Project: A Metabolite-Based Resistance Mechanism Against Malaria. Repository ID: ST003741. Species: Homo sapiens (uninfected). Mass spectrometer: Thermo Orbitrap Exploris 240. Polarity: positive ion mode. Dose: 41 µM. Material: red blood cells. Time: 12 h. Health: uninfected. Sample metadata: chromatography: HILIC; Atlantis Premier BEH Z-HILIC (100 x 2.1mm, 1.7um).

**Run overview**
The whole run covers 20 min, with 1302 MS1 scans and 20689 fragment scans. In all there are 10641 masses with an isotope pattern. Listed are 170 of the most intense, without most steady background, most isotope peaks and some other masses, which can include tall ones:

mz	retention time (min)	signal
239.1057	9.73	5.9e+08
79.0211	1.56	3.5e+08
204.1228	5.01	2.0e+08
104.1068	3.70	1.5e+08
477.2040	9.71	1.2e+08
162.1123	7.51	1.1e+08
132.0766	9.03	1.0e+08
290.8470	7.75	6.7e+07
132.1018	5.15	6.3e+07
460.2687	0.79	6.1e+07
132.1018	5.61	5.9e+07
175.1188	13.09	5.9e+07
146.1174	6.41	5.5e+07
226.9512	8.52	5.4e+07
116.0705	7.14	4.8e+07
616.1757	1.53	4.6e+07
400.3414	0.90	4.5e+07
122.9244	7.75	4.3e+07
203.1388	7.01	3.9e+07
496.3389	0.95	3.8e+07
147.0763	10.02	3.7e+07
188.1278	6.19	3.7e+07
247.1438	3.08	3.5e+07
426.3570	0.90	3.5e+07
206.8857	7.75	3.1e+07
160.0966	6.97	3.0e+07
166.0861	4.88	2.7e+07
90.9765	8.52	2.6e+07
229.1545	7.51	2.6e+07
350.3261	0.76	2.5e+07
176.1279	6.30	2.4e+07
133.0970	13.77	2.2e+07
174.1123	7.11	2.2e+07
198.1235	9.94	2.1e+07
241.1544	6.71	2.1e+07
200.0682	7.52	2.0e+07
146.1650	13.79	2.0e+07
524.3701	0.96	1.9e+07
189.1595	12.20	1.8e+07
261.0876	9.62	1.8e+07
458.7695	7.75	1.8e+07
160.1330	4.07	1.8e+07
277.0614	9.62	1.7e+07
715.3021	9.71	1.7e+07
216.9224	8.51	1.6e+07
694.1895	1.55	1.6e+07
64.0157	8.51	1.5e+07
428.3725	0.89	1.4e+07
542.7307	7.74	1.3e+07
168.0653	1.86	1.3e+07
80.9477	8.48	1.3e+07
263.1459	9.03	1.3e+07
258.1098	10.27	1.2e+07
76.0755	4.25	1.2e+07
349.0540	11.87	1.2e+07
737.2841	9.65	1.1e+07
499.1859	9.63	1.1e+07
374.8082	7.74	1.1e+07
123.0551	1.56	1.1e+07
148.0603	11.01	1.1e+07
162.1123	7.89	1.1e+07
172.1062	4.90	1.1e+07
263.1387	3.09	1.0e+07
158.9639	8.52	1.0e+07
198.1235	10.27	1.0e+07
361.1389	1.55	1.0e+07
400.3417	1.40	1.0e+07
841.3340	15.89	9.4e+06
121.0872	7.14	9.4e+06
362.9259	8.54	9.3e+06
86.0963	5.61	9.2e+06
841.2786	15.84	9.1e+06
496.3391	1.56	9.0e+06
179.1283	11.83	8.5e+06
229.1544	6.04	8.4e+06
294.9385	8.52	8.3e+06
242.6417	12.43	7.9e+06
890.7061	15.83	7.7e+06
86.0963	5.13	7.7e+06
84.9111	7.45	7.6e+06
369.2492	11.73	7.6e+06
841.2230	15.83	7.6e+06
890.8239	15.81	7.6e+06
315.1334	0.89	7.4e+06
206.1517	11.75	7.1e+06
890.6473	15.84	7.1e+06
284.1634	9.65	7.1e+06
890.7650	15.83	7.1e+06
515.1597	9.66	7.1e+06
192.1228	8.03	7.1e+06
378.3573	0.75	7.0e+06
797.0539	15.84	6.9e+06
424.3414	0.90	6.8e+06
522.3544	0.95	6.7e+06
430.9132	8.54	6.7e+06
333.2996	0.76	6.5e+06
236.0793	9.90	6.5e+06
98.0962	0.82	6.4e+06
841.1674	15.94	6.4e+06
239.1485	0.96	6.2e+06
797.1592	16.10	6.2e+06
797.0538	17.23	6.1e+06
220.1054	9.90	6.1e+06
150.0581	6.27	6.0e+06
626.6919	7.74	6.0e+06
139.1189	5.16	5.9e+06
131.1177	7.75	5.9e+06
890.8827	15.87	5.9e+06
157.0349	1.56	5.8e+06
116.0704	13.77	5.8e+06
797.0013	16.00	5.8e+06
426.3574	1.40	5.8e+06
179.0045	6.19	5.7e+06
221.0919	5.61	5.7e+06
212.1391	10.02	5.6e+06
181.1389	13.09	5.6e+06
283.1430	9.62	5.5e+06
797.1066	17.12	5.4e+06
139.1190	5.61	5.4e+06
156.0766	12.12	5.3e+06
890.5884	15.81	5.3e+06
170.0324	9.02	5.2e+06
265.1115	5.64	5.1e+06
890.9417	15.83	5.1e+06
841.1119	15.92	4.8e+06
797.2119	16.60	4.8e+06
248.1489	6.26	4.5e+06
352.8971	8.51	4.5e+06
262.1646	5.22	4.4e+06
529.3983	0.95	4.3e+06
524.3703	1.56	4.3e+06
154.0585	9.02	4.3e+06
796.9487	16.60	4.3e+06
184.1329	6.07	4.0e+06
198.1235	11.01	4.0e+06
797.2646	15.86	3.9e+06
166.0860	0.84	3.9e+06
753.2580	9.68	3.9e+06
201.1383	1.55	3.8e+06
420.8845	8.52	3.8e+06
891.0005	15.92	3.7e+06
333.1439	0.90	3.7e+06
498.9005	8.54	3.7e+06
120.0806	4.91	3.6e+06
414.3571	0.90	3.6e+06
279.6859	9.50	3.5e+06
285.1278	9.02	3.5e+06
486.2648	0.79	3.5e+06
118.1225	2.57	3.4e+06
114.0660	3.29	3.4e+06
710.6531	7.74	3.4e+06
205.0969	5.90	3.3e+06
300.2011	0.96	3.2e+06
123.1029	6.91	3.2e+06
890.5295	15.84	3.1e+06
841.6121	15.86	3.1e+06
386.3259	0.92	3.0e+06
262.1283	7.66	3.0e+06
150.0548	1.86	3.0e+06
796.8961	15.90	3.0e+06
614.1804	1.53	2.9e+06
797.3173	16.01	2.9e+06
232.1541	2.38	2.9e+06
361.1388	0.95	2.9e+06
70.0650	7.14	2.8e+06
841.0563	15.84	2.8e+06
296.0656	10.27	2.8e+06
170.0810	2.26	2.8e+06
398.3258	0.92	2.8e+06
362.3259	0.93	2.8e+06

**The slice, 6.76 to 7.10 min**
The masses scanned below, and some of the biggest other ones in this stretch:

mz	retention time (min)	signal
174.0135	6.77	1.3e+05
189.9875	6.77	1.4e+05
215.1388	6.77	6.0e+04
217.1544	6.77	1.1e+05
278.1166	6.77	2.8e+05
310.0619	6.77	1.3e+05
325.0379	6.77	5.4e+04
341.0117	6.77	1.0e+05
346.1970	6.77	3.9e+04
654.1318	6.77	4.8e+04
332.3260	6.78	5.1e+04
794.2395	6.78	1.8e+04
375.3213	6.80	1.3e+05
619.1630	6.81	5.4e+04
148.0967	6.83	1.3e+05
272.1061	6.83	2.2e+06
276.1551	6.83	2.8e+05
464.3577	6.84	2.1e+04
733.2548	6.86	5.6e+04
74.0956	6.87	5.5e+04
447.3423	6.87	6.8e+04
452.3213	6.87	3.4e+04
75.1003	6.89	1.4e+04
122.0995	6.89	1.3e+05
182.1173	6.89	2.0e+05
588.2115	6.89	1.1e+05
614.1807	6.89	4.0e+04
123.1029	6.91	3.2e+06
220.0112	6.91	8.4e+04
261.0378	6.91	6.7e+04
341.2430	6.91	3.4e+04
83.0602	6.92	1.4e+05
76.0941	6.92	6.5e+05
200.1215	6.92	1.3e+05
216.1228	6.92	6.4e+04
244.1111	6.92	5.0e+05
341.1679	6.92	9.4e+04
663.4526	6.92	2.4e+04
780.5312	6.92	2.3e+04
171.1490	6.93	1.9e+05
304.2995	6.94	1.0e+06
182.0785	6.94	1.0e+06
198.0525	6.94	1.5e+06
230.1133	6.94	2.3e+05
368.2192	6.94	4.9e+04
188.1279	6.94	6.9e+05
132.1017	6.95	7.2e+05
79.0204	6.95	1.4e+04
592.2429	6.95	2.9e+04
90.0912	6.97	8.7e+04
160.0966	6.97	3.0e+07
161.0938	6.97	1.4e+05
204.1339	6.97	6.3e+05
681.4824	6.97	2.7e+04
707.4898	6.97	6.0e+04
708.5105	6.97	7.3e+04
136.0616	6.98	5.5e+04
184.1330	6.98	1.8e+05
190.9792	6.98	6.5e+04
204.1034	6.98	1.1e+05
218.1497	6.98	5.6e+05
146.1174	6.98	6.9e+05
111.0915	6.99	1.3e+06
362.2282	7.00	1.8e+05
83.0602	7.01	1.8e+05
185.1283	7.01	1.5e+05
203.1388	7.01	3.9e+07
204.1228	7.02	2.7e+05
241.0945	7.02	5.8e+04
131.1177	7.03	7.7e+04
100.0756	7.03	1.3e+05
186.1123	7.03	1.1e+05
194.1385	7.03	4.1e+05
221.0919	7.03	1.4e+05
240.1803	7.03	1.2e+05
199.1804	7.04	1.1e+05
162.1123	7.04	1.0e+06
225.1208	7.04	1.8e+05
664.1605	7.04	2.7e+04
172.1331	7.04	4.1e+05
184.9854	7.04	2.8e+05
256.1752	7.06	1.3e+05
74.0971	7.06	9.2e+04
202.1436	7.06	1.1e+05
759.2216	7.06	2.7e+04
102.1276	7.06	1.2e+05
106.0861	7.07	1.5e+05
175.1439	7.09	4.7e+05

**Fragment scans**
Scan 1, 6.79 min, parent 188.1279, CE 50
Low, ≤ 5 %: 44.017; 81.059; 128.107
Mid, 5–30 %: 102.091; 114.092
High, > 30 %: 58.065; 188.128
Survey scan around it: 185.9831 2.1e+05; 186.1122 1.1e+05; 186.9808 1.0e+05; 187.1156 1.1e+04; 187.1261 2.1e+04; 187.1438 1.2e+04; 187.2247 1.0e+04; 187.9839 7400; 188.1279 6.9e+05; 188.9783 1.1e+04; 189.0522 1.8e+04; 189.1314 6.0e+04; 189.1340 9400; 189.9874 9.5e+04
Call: Ion formula C9H18NO3+; adduct and structure open.
Assigned peaks: m/z 188.128 C9H18NO3+ precursor | m/z 128.107 C7H14NO+ (loss of C2H4O2) | m/z 114.092 C6H12NO+ (loss of C3H6O2) | m/z 102.091 C5H12NO+ (loss of C4H6O2) | m/z 58.065 C3H8N+
Ranked candidates for C9H18NO3 [M]+: CC(=O)OC1CC[N+](C)(C)CCO1 (in silico) 0.11 | COC(=O)C1(O)CC[N+](C)(C)CC1 (in silico) 0.04 | none of these 0.85

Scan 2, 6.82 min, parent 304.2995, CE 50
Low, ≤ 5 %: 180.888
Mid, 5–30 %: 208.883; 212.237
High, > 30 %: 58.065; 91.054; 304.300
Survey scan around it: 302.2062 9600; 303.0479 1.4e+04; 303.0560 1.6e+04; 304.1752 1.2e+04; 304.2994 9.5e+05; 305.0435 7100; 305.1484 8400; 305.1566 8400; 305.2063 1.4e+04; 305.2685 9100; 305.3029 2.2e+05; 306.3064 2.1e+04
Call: Ion formula C21H38N+; adduct and structure open. Class: Benzene and substituted derivatives.
Assigned peaks: m/z 304.300 C21H38N+ precursor | m/z 212.237 C14H30N+ (loss of C7H8) | m/z 91.054 C7H7+ | m/z 58.065 C3H8N+

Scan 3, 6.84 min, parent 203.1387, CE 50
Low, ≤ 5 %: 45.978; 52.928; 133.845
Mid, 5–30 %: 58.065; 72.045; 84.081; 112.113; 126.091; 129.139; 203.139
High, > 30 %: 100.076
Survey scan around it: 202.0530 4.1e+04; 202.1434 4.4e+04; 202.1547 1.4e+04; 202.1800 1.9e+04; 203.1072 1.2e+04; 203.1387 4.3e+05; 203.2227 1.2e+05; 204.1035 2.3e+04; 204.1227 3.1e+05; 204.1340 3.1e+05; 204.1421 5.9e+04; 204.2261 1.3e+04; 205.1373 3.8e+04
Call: Ion formula C9H19N2O3+; adduct and structure open. Class: Carboxylic acids and derivatives.
Assigned peaks: m/z 203.139 C9H19N2O3+ precursor | m/z 129.139 C7H17N2+ (loss of C2H2O3) | m/z 126.091 C7H12NO+ (loss of C2H7NO2) | m/z 112.113 C7H14N+ (loss of C2H5NO3) | m/z 100.076 C5H10NO+ | m/z 84.081 C5H10N+ | m/z 72.045 C3H6NO+ | m/z 58.065 C3H8N+

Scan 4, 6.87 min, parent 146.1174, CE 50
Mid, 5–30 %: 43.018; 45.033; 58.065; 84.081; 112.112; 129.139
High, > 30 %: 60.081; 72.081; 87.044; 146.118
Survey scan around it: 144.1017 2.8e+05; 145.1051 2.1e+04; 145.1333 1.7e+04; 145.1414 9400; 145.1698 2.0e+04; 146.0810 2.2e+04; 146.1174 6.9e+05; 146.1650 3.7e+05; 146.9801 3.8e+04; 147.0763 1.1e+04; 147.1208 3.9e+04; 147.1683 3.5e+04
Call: Ion formula C7H16NO2+; adduct and structure open.
Assigned peaks: m/z 146.118 C7H16NO2+ precursor | m/z 87.044 C4H7O2+ (loss of C3H9N) | m/z 84.081 C5H10N+ (loss of C2H6O2) | m/z 72.081 C4H10N+ (loss of C3H6O2) | m/z 60.081 C3H10N+ (loss of C4H6O2) | m/z 58.065 C3H8N+ (loss of C4H8O2) | m/z 45.033 C2H5O+ | m/z 43.018 C2H3O+

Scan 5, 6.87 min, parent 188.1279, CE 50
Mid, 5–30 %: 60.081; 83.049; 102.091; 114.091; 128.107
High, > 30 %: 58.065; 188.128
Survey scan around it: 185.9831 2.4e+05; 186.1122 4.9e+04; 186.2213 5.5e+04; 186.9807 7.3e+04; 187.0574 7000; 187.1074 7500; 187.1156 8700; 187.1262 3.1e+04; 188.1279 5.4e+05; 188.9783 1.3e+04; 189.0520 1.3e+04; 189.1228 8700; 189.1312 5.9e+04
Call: Ion formula C9H18NO3+; adduct and structure open.
Assigned peaks: m/z 188.128 C9H18NO3+ precursor | m/z 128.107 C7H14NO+ (loss of C2H4O2) | m/z 114.091 C6H12NO+ (loss of C3H6O2) | m/z 102.091 C5H12NO+ (loss of C4H6O2) | m/z 83.049 C5H7O+ | m/z 60.081 C3H10N+ | m/z 58.065 C3H8N+

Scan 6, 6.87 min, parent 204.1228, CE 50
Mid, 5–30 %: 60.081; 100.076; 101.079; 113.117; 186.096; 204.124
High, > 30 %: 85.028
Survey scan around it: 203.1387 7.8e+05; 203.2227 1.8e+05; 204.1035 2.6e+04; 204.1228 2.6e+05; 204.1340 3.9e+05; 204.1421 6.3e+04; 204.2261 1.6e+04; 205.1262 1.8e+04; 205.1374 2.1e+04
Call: Ion formula C9H18NO4+; adduct and structure open.
Assigned peaks: m/z 204.124 C9H18NO4+ precursor | m/z 100.076 C5H10NO+ | m/z 85.028 C4H5O2+ | m/z 60.081 C3H10N+

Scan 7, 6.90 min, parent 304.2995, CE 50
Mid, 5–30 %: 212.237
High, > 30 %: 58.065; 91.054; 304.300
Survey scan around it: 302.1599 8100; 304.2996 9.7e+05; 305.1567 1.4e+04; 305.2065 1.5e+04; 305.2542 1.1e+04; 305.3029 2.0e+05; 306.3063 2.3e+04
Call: Ion formula C21H38N+; adduct and structure open.
Assigned peaks: m/z 304.300 C21H38N+ precursor | m/z 212.237 C14H30N+ (loss of C7H8) | m/z 91.054 C7H7+ | m/z 58.065 C3H8N+

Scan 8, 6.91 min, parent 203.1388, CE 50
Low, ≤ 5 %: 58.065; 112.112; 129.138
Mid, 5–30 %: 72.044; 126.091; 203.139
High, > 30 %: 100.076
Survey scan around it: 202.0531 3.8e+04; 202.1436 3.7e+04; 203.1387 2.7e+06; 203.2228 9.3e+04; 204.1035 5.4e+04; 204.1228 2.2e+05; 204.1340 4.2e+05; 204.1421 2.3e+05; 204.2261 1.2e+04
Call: Ion formula C9H19N2O3+; adduct and structure open. Class: Carboxylic acids and derivatives.
Assigned peaks: m/z 203.139 C9H19N2O3+ precursor | m/z 126.091 C7H12NO+ (loss of C2H7NO2) | m/z 112.112 C7H14N+ (loss of C2H5NO3) | m/z 100.076 C5H10NO+ | m/z 72.044 C3H6NO+ | m/z 58.065 C3H8N+

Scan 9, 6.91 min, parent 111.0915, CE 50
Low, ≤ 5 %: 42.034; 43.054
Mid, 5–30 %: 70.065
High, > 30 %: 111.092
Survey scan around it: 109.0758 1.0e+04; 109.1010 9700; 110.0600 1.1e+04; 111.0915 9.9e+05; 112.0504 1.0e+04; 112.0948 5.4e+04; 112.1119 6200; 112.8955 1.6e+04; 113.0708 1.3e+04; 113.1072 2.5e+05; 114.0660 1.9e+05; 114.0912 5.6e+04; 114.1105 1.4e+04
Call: Ion formula C6H11N2+; adduct and structure open.
Assigned peaks: m/z 111.092 C6H11N2+ precursor | m/z 70.065 C4H8N+ (loss of C2H3N) | m/z 43.054 C3H7+ (loss of C3H4N2) | m/z 42.034 C2H4N+ (loss of C4H7N)

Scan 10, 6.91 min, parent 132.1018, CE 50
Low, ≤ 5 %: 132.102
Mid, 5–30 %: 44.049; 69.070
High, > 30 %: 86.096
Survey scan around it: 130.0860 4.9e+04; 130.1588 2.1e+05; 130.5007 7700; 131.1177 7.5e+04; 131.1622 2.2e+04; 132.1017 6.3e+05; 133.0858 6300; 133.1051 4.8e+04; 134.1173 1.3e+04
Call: Ion formula C6H14NO2+; adduct and structure open. Class: Carboxylic acids and derivatives. Possibly formed in the source.
Assigned peaks: m/z 132.102 C6H14NO2+ precursor | m/z 86.096 C5H12N+ (loss of CH2O2) | m/z 69.070 C5H9+ (loss of CH5NO2) | m/z 44.049 C2H6N+ (loss of C4H8O2)

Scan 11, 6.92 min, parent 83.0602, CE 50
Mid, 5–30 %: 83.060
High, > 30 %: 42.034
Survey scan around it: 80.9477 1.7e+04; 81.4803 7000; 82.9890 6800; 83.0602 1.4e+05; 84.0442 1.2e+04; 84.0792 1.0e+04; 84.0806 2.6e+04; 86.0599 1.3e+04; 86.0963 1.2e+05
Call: Ion formula C4H7N2+; adduct and structure open.
Assigned peaks: m/z 83.060 C4H7N2+ precursor | m/z 42.034 C2H4N+ (loss of C2H3N)

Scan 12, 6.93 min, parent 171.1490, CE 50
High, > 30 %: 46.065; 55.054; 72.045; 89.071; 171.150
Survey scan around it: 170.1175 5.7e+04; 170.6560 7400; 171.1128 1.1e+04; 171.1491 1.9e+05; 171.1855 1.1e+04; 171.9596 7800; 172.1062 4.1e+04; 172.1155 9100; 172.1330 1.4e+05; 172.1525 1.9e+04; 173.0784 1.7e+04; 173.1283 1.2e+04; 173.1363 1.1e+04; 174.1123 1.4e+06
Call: Ion C9H19N2O+, likely [M+H]+ of C9H18N2O; structure open. Class: Organic carbonic acids and derivatives.
Assigned peaks: m/z 171.150 C9H19N2O+ precursor | m/z 89.071 C3H9N2O+ (loss of C6H10) | m/z 72.045 C3H6NO+ (loss of C6H13N) | m/z 55.054 C4H7+ | m/z 46.065 C2H8N+
Ranked candidates for C9H18N2O [M+H]+: 3-Cyclohexyl-1,1-dimethylurea, CN(C)C(=O)NC1CCCCC1 0.31 | none of these 0.69

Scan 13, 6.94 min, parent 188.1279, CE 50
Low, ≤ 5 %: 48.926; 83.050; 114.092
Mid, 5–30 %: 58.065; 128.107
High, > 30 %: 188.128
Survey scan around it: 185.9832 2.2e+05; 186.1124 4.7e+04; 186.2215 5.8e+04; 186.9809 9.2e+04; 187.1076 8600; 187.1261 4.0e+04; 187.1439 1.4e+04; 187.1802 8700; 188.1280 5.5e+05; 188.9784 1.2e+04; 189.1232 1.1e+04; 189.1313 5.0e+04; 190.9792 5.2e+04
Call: Ion formula C9H18NO3+; adduct and structure open.
Assigned peaks: m/z 188.128 C9H18NO3+ precursor | m/z 128.107 C7H14NO+ (loss of C2H4O2) | m/z 114.092 C6H12NO+ (loss of C3H6O2) | m/z 83.050 C5H7O+ | m/z 58.065 C3H8N+

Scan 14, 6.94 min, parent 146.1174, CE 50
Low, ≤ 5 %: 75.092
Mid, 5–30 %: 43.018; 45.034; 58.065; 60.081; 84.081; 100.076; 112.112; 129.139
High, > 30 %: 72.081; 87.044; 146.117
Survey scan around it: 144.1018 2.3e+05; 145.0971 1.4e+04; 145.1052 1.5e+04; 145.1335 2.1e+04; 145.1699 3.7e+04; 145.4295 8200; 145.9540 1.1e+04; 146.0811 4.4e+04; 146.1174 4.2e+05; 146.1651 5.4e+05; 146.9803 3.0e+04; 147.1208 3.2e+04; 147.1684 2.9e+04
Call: Ion formula C7H16NO2+; adduct and structure open.
Assigned peaks: m/z 146.117 C7H16NO2+ precursor | m/z 100.076 C5H10NO+ (loss of C2H6O) | m/z 87.044 C4H7O2+ (loss of C3H9N) | m/z 84.081 C5H10N+ (loss of C2H6O2) | m/z 72.081 C4H10N+ (loss of C3H6O2) | m/z 60.081 C3H10N+ (loss of C4H6O2) | m/z 58.065 C3H8N+ (loss of C4H8O2) | m/z 45.034 C2H5O+ | m/z 43.018 C2H3O+
Ranked candidates for C7H16NO2 [M]+: 1-carboxypropan-2-yl(trimethyl)azanium, CC(CC(=O)O)[N+](C)(C)C 0.26 | 2-carboxypropyl(trimethyl)azanium, CC(C[N+](C)(C)C)C(=O)O 0.05 | Deoxycarnitine, C[N+](C)(C)CCCC(=O)O 0.05 | (2-hydroxy-3-oxobutyl)-trimethylazanium, CC(=O)C(O)C[N+](C)(C)C 0.04 | 1-acetyloxyethyl(trimethyl)azanium, CC(=O)OC(C)[N+](C)(C)C 0.04 | none of these 0.56

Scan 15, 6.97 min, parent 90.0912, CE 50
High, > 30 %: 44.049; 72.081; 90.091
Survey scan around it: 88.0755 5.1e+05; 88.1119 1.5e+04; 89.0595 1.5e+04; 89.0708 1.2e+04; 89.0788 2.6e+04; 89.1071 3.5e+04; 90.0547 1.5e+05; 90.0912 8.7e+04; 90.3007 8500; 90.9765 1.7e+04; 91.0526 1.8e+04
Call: Ion C4H12NO+, likely [M+H]+ of C4H11NO; structure open.
Assigned peaks: m/z 90.091 C4H12NO+ precursor | m/z 72.081 C4H10N+ (loss of H2O) | m/z 44.049 C2H6N+ (loss of C2H6O)
Ranked candidates for C4H11NO [M+H]+: 2-(ethylamino)ethanol, CCNCCO 0.27 | Dimethylethanolamine, CN(C)CCO 0.25 | 3-(methylamino)propan-1-ol, CNCCCO 0.05 | none of these 0.43

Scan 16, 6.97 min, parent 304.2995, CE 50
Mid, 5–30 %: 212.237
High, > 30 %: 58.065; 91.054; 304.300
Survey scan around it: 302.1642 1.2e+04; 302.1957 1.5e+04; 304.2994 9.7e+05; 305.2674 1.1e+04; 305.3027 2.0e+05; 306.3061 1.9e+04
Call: Ion formula C21H38N+; adduct and structure open.
Assigned peaks: m/z 304.300 C21H38N+ precursor | m/z 212.237 C14H30N+ (loss of C7H8) | m/z 91.054 C7H7+ | m/z 58.065 C3H8N+

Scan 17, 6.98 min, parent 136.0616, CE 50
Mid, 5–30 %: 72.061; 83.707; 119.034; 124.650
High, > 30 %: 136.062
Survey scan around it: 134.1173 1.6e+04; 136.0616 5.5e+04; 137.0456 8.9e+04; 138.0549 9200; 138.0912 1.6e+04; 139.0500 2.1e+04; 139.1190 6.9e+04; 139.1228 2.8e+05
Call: Ion formula C5H6N5+; adduct and structure open. A better scan would help confirm this.

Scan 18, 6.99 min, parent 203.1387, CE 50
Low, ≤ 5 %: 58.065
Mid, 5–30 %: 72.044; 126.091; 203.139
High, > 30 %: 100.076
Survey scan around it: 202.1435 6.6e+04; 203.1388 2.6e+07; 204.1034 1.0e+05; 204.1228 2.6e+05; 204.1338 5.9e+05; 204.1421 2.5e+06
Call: [M+H]+ of C9H18N2O3; best candidate, uncertain: N-Acetylisoputreanine, CC(=O)NCCCNCCCC(=O)O. Class: Carboxylic acids and derivatives.
Assigned peaks: m/z 203.139 C9H19N2O3+ precursor | m/z 126.091 C7H12NO+ (loss of C2H7NO2) | m/z 100.076 C5H10NO+ | m/z 72.044 C3H6NO+
Ranked candidates for C9H18N2O3 [M+H]+: N-Acetylisoputreanine, CC(=O)NCCCNCCCC(=O)O 0.68 | none of these 0.32

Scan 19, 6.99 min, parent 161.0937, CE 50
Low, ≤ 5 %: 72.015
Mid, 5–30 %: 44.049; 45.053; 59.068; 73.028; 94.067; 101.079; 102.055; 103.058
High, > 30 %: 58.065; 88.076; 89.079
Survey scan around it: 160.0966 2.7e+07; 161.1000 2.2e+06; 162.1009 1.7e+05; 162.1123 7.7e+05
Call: Small ions: 102.055 C4H8NO2+, 88.076 C4H10NO+, 73.028 C3H5O2+, 58.065 C3H8N+, 44.049 C2H6N+. The spectrum may be mixed.

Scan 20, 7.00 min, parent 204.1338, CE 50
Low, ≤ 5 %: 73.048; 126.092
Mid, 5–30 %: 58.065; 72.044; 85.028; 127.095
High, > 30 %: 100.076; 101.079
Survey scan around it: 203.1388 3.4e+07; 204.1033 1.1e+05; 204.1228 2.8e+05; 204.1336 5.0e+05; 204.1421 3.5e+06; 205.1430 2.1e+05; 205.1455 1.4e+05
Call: Small ions: 100.076 C5H10NO+, 85.028 C4H5O2+, 72.044 C3H6NO+, 58.065 C3H8N+. The spectrum may be mixed.

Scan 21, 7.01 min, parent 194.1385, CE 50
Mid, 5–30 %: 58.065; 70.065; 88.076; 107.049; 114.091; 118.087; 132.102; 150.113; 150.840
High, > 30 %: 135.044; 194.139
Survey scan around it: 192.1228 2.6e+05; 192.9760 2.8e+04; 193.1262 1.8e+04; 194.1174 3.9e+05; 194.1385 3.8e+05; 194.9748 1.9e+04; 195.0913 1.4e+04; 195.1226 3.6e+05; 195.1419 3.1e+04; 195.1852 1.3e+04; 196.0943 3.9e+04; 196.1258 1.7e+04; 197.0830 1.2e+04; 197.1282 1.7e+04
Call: Ion formula C8H20NO4+; adduct and structure open. The spectrum may be mixed.

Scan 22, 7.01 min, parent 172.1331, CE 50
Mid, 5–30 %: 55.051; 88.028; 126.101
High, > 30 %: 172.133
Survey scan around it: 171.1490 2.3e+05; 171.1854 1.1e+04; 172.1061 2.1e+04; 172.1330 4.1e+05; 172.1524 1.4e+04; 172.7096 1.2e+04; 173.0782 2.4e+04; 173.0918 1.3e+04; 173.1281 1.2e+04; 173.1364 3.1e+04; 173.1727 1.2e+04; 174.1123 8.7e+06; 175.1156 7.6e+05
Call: Tentative composition C9H18NO2+.

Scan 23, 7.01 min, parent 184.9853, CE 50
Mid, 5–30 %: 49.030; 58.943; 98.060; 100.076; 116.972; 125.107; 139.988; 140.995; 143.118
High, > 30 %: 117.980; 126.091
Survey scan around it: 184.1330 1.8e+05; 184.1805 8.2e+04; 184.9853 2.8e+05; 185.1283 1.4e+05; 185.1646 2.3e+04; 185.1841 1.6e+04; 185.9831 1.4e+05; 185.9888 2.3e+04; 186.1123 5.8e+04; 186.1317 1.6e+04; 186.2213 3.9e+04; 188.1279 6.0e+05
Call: Reads as inorganic or metal-containing ion. A better scan would help confirm this.

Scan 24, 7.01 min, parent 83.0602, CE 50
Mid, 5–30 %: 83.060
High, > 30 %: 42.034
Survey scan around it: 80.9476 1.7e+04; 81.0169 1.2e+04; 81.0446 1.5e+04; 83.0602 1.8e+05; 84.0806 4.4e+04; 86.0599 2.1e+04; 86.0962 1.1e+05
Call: Ion formula C4H7N2+; adduct and structure open. A better scan would help confirm this.
Assigned peaks: m/z 83.060 C4H7N2+ precursor | m/z 42.034 C2H4N+ (loss of C2H3N)

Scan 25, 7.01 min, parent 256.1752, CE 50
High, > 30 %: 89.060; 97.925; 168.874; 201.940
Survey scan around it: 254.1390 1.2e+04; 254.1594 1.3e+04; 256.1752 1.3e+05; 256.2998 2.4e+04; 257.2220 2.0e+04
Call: Ion formula C10H26NO6+; adduct and structure open. This ion alone may not settle the call. Much of the strong signal is not assigned to this ion.

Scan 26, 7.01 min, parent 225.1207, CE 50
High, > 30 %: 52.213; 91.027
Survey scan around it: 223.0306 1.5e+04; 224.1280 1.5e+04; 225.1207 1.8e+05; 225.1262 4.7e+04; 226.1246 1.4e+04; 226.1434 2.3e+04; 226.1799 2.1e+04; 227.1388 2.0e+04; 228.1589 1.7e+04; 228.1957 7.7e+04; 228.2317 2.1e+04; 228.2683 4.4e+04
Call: Elutes with scan 18, and the two masses fit one molecule, C9H18N2O3, as [M+H]+ there and [M+Na]+ here. The ion is then C9H18N2NaO3+.

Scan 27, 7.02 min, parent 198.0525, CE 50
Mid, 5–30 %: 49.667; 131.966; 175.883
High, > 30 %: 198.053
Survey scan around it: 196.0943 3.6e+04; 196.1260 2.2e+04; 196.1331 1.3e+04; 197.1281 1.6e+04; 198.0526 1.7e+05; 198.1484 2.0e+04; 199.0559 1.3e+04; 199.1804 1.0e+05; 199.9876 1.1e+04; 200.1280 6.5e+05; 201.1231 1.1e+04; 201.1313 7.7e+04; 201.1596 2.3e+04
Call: Ion formula C7H13KNO3+; adduct and structure open. This ion alone may not settle the call.

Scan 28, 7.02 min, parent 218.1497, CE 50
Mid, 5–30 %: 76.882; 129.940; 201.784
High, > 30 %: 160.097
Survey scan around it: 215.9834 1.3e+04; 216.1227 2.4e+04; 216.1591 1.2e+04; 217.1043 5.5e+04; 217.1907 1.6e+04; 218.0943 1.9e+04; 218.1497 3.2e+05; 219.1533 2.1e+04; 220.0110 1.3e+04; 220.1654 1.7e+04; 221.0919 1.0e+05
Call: Tentative composition C9H20N3O3+.
Assigned peaks: m/z 160.097 C7H14NO3+ (loss of C2H6N2)

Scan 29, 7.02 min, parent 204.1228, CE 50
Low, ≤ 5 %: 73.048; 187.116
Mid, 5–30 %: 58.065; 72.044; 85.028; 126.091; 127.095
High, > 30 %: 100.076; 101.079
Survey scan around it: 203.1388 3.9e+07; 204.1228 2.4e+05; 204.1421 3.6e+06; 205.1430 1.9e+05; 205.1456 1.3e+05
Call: Ion formula C9H18NO4+; adduct and structure open. The spectrum may be mixed.

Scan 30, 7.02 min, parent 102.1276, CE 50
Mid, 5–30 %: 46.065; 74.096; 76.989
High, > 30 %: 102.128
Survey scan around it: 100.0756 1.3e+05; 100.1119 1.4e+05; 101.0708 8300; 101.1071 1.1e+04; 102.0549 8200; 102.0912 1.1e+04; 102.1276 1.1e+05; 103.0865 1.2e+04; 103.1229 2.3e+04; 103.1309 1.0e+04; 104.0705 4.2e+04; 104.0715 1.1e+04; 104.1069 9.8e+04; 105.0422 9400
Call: Ion C6H16N+, likely [M+H]+ of C6H15N; structure open. Class: Organonitrogen compounds.
Assigned peaks: m/z 102.128 C6H16N+ precursor | m/z 74.096 C4H12N+ (loss of C2H4) | m/z 46.065 C2H8N+ (loss of C4H8)
Ranked candidates for C6H15N [M+H]+: Triethylamine, CCN(CC)CC 0.48 | hexylamine, CCCCCCN 0.08 | none of these 0.44

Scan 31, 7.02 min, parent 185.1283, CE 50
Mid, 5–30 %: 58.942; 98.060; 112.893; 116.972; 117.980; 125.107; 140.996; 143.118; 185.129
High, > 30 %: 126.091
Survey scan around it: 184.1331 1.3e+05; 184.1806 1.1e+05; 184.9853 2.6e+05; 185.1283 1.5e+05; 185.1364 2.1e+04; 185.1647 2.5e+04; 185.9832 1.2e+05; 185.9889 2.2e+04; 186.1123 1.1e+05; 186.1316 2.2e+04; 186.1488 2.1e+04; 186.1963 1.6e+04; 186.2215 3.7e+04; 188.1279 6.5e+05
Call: [M+H]+ of C9H16N2O2; best candidate, uncertain: N-[3-(2-oxopyrrolidin-1-yl)propyl]acetamide, CC(=O)NCCCN1CCCC1=O. The spectrum may be mixed.
Assigned peaks: m/z 185.129 C9H17N2O2+ precursor | m/z 143.118 C7H15N2O+ (loss of C2H2O) | m/z 126.091 C7H12NO+ (loss of C2H5NO) | m/z 125.107 C7H13N2+ (loss of C2H4O2) | m/z 98.060 C5H8NO+ (loss of C4H9NO)
Ranked candidates for C9H16N2O2 [M+H]+: N-[3-(2-oxopyrrolidin-1-yl)propyl]acetamide, CC(=O)NCCCN1CCCC1=O 0.64 | none of these 0.36

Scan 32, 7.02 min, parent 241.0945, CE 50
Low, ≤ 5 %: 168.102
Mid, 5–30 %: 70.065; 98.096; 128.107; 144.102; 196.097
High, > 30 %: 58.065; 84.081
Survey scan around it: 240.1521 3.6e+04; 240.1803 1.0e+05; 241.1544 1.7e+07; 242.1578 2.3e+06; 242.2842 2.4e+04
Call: [M+K]+ of C9H18N2O3; best candidate, uncertain: N-Acetylisoputreanine, CC(=O)NCCCNCCCC(=O)O. This ion alone may not settle the call. The spectrum may be mixed.
Assigned peaks: m/z 144.102 C7H14NO2+ (loss of C2H4KNO) | m/z 128.107 C7H14NO+ | m/z 98.096 C6H12N+ | m/z 84.081 C5H10N+ | m/z 70.065 C4H8N+ | m/z 58.065 C3H8N+

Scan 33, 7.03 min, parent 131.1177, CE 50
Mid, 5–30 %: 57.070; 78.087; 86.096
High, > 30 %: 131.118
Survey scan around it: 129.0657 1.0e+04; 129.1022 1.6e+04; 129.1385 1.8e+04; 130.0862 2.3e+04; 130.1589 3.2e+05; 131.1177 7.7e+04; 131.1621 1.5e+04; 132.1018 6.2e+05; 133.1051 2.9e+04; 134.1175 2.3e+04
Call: Ion C6H15N2O+, likely [M+H]+ of C6H14N2O; structure open.
Assigned peaks: m/z 131.118 C6H15N2O+ precursor | m/z 86.096 C5H12N+ (loss of CH3NO) | m/z 57.070 C4H9+ (loss of C2H6N2O)
Ranked candidates for C6H14N2O [M+H]+: 2-(2-methylpropylamino)acetamide, CC(C)CNCC(N)=O 0.07 | isoleucinamide, CCC(C)C(N)C(N)=O 0.03 | none of these 0.90

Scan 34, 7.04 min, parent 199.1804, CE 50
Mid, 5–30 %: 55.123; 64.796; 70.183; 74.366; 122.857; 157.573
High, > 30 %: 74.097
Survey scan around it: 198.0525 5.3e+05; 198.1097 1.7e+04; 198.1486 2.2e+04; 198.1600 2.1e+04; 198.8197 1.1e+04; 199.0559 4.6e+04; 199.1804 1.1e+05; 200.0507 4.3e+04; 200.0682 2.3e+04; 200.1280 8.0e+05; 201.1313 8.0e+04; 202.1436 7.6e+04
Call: Ion formula C11H23N2O+; adduct and structure open. A better scan would help confirm this. Much of the strong signal is not assigned to this ion.

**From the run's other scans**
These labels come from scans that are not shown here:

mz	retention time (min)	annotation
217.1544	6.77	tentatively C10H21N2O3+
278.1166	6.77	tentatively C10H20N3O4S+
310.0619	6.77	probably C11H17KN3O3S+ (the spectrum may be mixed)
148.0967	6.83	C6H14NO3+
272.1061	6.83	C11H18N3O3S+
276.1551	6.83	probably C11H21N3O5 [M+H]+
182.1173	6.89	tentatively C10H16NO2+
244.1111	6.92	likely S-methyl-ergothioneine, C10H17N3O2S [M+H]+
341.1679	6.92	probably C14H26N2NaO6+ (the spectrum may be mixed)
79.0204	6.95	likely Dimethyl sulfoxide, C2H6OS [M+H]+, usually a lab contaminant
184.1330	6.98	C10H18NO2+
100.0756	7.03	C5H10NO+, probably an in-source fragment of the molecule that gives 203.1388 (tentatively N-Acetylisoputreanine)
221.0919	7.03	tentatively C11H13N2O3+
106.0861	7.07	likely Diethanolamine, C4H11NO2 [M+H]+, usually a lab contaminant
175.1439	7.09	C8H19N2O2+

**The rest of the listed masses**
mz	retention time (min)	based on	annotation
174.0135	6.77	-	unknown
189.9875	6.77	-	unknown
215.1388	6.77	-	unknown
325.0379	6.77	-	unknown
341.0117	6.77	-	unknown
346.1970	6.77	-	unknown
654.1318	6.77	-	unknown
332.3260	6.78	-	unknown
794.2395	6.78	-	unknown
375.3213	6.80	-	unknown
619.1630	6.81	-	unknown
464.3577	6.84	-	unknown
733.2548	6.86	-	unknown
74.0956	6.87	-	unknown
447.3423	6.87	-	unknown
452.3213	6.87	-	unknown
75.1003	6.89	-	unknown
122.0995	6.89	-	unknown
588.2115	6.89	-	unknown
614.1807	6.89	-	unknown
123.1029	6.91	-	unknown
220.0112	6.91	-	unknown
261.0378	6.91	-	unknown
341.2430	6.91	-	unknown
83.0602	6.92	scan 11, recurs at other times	C4H7N2+ (perhaps background, or a peak's tail)
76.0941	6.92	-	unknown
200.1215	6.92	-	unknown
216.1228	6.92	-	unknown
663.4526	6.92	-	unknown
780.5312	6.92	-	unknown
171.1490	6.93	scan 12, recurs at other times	probably C9H18N2O [M+H]+ (perhaps background, or a peak's tail)
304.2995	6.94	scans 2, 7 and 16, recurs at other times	C21H38N+ (perhaps background, or a peak's tail)
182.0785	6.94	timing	probably [M+Na]+ of the molecule that gives 198.0525 (C7H13NO3)
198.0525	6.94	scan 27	probably C7H13KNO3+, which with 160.0966 and 182.0785 fits [M+K]+ of C7H13NO3
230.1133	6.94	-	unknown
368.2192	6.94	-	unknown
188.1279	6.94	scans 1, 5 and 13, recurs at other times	C9H18NO3+ (perhaps background, or a peak's tail)
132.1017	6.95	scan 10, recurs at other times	C6H14NO2+ (perhaps background, or a peak's tail)
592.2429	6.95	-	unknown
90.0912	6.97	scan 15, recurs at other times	probably C4H11NO [M+H]+ (perhaps background, or a peak's tail)
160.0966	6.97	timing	probably [M+H]+ of the molecule that gives 198.0525 (C7H13NO3)
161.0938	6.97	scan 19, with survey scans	probably an isotope peak of 160.0966
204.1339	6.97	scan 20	unknown
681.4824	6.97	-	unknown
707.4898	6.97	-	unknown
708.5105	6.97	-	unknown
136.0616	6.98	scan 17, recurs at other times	probably C5H6N5+ (perhaps background, or a peak's tail)
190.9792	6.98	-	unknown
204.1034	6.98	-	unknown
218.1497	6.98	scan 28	tentatively C9H20N3O3+
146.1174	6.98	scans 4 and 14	C7H16NO2+
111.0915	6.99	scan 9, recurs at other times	C6H11N2+ (perhaps background, or a peak's tail)
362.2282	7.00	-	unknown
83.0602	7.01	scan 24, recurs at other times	probably C4H7N2+ (perhaps background, or a peak's tail)
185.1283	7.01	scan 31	tentatively N-[3-(2-oxopyrrolidin-1-yl)propyl]acetamide, C9H16N2O2 [M+H]+ (the spectrum may be mixed)
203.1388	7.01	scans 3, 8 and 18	tentatively N-Acetylisoputreanine, C9H18N2O3 [M+H]+
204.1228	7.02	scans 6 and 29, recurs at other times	C9H18NO4+ (perhaps background, or a peak's tail)
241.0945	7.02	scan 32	tentatively N-Acetylisoputreanine, C9H18N2O3 [M+K]+ (the spectrum may be mixed)
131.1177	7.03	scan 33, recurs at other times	probably C6H14N2O [M+H]+ (perhaps background, or a peak's tail)
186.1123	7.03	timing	probably [M+H-NH3]+ of the molecule that gives 203.1388 (tentatively N-Acetylisoputreanine)
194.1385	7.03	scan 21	probably C8H20NO4+ (the spectrum may be mixed)
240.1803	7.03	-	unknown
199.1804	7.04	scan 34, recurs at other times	probably C11H23N2O+ (the spectrum may be mixed) (perhaps background, or a peak's tail)
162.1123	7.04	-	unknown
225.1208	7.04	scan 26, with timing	probably [M+Na]+ of the molecule that gives 203.1388 (tentatively N-Acetylisoputreanine)
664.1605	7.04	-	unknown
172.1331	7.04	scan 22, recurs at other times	tentatively C9H18NO2+ (perhaps background, or a peak's tail)
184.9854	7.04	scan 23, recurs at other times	probably an inorganic or metal-containing ion (perhaps background, or a peak's tail)
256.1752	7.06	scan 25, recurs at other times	probably C10H26NO6+ (the spectrum may be mixed) (perhaps background, or a peak's tail)
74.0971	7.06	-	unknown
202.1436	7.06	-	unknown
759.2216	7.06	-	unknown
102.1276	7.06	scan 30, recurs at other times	probably C6H15N [M+H]+ (perhaps background, or a peak's tail)

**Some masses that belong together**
- At 6.94 min, 3 masses probably come from one molecule, C7H13NO3: 198.0525 [M+K]+, 160.0966 [M+H]+ and 182.0785 [M+Na]+.
- At 7.01 min, 4 masses probably come from one molecule, tentatively N-Acetylisoputreanine (C9H18N2O3): 203.1388 [M+H]+, 225.1208 [M+Na]+, 186.1123 [M+H-NH3]+ and 100.0756 fragment.